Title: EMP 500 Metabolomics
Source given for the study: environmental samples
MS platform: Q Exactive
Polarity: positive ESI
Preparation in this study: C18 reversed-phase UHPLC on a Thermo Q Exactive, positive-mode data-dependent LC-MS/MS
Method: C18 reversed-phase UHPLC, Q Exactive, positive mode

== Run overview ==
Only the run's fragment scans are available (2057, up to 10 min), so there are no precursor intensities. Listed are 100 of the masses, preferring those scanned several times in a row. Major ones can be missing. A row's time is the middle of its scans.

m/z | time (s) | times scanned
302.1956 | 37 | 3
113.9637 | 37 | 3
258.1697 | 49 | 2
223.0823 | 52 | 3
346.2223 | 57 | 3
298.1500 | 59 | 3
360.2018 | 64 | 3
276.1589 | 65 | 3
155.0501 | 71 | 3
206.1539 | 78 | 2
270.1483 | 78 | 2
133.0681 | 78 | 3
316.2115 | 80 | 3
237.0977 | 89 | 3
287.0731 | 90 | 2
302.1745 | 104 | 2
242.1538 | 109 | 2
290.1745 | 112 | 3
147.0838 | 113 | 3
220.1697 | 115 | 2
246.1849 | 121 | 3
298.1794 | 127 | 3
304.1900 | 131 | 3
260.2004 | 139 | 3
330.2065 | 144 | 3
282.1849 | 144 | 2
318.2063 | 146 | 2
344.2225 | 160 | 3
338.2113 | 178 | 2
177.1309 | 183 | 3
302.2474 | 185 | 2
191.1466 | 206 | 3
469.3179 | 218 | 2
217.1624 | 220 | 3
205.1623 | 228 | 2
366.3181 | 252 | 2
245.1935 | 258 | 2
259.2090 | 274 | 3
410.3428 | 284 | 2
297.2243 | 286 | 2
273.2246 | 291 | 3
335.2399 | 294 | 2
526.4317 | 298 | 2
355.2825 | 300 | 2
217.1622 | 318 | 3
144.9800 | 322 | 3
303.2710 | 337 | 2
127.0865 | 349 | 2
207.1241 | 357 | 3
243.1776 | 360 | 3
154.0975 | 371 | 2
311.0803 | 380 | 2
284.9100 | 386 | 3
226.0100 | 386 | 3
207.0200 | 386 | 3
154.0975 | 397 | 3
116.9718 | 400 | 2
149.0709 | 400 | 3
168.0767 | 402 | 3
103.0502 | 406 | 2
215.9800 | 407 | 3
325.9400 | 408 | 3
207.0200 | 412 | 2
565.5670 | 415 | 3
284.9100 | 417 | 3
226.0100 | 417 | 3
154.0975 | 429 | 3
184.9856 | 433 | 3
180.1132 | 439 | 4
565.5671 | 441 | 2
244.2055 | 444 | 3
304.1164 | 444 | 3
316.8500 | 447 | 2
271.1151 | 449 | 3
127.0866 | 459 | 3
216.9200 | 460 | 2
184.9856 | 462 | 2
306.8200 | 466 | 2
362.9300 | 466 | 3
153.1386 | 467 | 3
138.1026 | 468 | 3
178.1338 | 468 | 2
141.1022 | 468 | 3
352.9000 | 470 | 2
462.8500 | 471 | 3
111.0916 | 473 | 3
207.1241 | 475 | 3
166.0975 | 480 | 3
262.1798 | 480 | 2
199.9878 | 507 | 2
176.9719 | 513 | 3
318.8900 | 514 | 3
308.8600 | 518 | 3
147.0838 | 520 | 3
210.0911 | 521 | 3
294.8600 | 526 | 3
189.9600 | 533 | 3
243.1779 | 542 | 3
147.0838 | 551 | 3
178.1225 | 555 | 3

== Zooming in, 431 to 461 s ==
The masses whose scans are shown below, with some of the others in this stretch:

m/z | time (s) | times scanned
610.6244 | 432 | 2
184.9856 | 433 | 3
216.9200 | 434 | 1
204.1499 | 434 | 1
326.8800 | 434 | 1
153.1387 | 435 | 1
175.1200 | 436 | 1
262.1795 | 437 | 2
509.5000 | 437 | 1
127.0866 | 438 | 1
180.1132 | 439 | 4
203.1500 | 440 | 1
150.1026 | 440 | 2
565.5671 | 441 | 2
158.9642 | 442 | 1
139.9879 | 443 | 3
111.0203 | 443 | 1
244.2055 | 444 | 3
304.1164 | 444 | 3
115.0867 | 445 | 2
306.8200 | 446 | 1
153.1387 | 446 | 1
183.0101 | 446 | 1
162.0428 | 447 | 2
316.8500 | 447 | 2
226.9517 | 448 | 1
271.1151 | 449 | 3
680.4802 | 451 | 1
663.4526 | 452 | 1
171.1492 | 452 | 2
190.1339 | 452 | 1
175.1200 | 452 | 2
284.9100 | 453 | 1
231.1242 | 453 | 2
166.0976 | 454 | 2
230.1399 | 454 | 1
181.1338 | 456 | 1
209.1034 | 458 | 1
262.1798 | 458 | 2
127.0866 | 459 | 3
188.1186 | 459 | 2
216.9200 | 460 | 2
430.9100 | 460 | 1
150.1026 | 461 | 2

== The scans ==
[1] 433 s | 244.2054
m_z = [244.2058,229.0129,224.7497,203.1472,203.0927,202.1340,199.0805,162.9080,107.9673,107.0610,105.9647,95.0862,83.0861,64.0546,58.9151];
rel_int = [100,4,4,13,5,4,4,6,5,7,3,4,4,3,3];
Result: Small ions: 95.0862 C7H11+, 83.0861 C6H11+.

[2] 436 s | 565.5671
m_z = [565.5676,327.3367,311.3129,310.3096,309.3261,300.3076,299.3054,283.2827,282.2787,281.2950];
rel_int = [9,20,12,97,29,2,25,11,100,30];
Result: [M+H]+ of C36H72N2O2; probably N-[2-(hexadecanoylamino)ethyl]octadecanamide, CCCCCCCCCCCCCCCCCC(=O)NCCNC(=O)CCCCCCCCCCCCCCC or a near isomer.
Assigned peaks: m/z 565.5676 C36H73N2O2+ (precursor); m/z 327.3367 C20H43N2O+; m/z 310.3096 C20H40NO+; m/z 309.3261 C20H41N2+; m/z 299.3054 C18H39N2O+; m/z 282.2787 C18H36NO+; m/z 281.2950 C18H37N2+

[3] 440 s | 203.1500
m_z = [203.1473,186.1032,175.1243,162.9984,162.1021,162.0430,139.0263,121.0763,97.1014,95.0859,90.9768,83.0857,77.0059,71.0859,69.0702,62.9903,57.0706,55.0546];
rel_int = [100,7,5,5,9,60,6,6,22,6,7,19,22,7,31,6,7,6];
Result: No annotation.

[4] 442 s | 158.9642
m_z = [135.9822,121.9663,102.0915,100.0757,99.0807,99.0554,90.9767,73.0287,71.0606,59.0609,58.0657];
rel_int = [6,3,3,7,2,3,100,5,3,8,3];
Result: Likely salt cluster ion. A better scan would help confirm this.

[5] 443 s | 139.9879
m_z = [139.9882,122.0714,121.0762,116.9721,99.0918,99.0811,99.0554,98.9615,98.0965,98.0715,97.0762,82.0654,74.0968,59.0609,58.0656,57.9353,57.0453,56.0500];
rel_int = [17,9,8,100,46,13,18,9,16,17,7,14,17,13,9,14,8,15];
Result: Probably not a sample metabolite as such: nickel adduct ion, NiC4H6N2+.

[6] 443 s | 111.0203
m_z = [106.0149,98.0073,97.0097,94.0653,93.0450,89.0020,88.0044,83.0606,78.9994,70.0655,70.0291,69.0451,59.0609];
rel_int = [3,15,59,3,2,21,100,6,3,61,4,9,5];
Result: No annotation.

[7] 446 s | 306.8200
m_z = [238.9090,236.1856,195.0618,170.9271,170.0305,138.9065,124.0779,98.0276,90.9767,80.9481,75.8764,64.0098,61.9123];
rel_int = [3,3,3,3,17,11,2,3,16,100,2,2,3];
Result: Likely inorganic or metal-containing ion.

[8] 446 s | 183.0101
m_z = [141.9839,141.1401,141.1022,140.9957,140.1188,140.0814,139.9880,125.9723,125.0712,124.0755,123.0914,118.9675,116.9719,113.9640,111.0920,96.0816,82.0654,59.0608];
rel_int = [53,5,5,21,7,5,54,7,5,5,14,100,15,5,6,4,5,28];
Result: Likely inorganic or metal-containing ion. A better scan would help confirm this.

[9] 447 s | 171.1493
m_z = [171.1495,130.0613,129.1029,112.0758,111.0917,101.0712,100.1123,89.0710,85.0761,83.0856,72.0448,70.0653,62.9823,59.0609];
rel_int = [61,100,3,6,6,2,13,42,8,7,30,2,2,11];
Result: Likely formula C9H18N2O ([M+H]+, ion C9H19N2O+).

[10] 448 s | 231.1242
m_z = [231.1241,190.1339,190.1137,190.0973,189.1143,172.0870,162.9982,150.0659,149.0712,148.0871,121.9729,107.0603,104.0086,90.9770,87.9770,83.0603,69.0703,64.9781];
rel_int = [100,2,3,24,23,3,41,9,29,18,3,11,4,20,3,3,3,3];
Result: Ion formula C12H15N4O+; adduct and structure open. A better scan would help confirm this.
Assigned peaks: m/z 231.1241 C12H15N4O+ (precursor); m/z 190.0973 C10H12N3O+ (loss of C2H3N); m/z 189.1143 C10H13N4+ (loss of C2H2O); m/z 172.0870 C10H10N3+ (loss of C2H5NO); m/z 150.0659 C7H8N3O+ (loss of C5H7N); m/z 149.0712 C8H9N2O+ (loss of C4H6N2); m/z 148.0871 C8H10N3+ (loss of C4H5NO); m/z 107.0603 C6H7N2+; m/z 83.0603 C4H7N2+; m/z 69.0703 C5H9+

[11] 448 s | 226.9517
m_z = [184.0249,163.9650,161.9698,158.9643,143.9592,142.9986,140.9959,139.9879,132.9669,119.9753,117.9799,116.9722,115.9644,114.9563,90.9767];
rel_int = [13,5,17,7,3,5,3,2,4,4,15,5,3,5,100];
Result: Likely salt cluster ion.

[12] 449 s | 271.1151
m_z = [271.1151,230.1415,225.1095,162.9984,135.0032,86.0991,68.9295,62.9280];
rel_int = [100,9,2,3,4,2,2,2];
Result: Likely inorganic or metal-containing ion. A better scan would help confirm this.

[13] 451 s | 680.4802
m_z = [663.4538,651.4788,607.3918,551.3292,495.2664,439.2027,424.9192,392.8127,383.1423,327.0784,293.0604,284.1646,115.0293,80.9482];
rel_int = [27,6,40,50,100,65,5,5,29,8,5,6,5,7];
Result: [M+NH4]+ of C42H63O4P, probably Tris(2,4-di-tert-butylphenyl)phosphate, CC(C)(C)c1ccc(OP(=O)(Oc2ccc(C(C)(C)C)cc2C(C)(C)C)Oc2ccc(C(C)(C)C)cc2C(C)(C)C)c(C(C)(C)C)c1. Class: Organic phosphoric acids and derivatives.
Possible structures for C42H63O4P [M+NH4]+ (probability): Tris(2,4-di-tert-butylphenyl)phosphate, CC(C)(C)c1ccc(OP(=O)(Oc2ccc(C(C)(C)C)cc2C(C)(C)C)Oc2ccc(C(C)(C)C)cc2C(C)(C)C)c(C(C)(C)C)c1 83%; not listed 17%
Assigned peaks: m/z 663.4538 C42H64O4P+ (loss of NH3); m/z 607.3918 C38H56O4P+ (loss of C4H11N); m/z 551.3292 C34H48O4P+; m/z 495.2664 C30H40O4P+; m/z 439.2027 C26H32O4P+; m/z 383.1423 C22H24O4P+; m/z 327.0784 C18H16O4P+

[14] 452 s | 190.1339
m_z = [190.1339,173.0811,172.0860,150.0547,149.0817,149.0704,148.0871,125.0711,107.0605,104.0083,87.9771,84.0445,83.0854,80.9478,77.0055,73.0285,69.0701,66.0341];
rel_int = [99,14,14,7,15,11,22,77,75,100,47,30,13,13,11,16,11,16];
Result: Tentative composition C10H21OS+. What was isolated is the M+1 isotope of that ion.

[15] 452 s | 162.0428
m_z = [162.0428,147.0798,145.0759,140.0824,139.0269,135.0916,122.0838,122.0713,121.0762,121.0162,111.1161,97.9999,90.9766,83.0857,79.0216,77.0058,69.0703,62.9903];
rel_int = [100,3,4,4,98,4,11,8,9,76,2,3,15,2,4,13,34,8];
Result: Probably not a sample metabolite as such: calcium adduct ion, CaC2H10N4O2+.

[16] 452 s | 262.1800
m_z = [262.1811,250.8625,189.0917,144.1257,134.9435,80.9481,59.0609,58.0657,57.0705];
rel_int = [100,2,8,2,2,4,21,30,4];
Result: Ion formula C16H24NO2+; adduct and structure open. A better scan would help confirm this.
Assigned peaks: m/z 262.1811 C16H24NO2+ (precursor); m/z 189.0917 C12H13O2+ (loss of C4H11N); m/z 58.0657 C3H8N+; m/z 57.0705 C4H9+

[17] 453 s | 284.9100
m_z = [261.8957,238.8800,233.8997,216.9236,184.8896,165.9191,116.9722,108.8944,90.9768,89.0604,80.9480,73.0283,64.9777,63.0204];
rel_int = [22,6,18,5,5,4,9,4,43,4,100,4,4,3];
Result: Likely inorganic or metal-containing ion.

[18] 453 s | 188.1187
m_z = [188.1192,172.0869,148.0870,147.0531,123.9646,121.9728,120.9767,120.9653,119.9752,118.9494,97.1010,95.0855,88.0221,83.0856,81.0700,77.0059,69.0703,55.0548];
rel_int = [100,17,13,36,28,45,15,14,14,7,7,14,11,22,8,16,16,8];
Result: Small ions: 97.1010 C7H13+, 95.0855 C7H11+, 83.0856 C6H11+, 81.0700 C6H9+, 69.0703 C5H9+, 55.0548 C4H7+.

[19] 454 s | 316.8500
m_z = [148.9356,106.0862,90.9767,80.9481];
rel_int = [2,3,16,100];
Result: Likely inorganic or metal-containing ion.

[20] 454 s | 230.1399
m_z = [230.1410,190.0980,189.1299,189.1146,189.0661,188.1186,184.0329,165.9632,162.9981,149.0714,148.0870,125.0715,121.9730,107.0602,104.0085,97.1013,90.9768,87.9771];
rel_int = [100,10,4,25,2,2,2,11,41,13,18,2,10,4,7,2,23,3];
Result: Tentative composition C12H16N5+. A better scan would help confirm this.

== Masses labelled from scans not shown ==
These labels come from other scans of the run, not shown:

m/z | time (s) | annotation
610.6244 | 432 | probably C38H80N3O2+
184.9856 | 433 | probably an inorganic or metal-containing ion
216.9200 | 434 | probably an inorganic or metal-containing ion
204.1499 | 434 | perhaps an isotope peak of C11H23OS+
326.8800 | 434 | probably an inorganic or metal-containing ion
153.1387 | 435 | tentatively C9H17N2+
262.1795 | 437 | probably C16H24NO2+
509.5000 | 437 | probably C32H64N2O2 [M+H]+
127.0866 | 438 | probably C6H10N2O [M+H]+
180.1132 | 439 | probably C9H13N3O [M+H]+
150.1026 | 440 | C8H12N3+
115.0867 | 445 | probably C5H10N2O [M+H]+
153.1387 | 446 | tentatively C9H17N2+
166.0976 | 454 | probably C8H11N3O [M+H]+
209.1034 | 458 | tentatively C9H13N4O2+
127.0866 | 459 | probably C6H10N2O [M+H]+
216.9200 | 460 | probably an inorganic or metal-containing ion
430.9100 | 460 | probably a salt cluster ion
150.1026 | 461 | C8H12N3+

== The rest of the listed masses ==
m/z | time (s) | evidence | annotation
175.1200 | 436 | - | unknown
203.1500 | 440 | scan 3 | unknown
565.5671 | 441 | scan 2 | likely N-[2-(hexadecanoylamino)ethyl]octadecanamide or an isomer, C36H72N2O2 [M+H]+, usually a lab contaminant
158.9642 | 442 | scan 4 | probably a salt cluster ion
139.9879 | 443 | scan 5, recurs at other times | probably a nickel adduct ion (perhaps background, or a peak's tail)
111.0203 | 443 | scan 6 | unknown
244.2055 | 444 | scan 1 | unknown
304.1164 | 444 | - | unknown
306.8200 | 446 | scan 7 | probably an inorganic or metal-containing ion
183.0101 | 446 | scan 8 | probably an inorganic or metal-containing ion
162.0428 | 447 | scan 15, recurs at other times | probably a calcium adduct ion (perhaps background, or a peak's tail)
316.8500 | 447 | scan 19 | probably an inorganic or metal-containing ion
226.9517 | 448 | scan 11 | probably a salt cluster ion
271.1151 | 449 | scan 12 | probably an inorganic or metal-containing ion
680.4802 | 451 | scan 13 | likely Tris(2,4-di-tert-butylphenyl)phosphate, C42H63O4P [M+NH4]+, usually a lab contaminant
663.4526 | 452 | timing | probably [M+H]+ of the molecule that gives 680.4802 (likely Tris(2,4-di-tert-butylphenyl)phosphate), usually a lab contaminant
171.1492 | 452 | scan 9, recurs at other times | probably C9H18N2O [M+H]+ (perhaps background, or a peak's tail)
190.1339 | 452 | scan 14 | perhaps an isotope peak of C10H21OS+
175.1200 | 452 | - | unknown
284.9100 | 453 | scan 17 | probably an inorganic or metal-containing ion
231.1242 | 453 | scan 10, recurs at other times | probably C12H15N4O+ (perhaps background, or a peak's tail)
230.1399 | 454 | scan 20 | tentatively C12H16N5+
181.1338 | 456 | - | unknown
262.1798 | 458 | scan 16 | probably C16H24NO2+
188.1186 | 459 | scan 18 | unknown

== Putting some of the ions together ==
- At 451 s, 2 masses probably come from one molecule, likely Tris(2,4-di-tert-butylphenyl)phosphate (C42H63O4P), usually a lab contaminant: 680.4802 [M+NH4]+ and 663.4526 [M+H]+.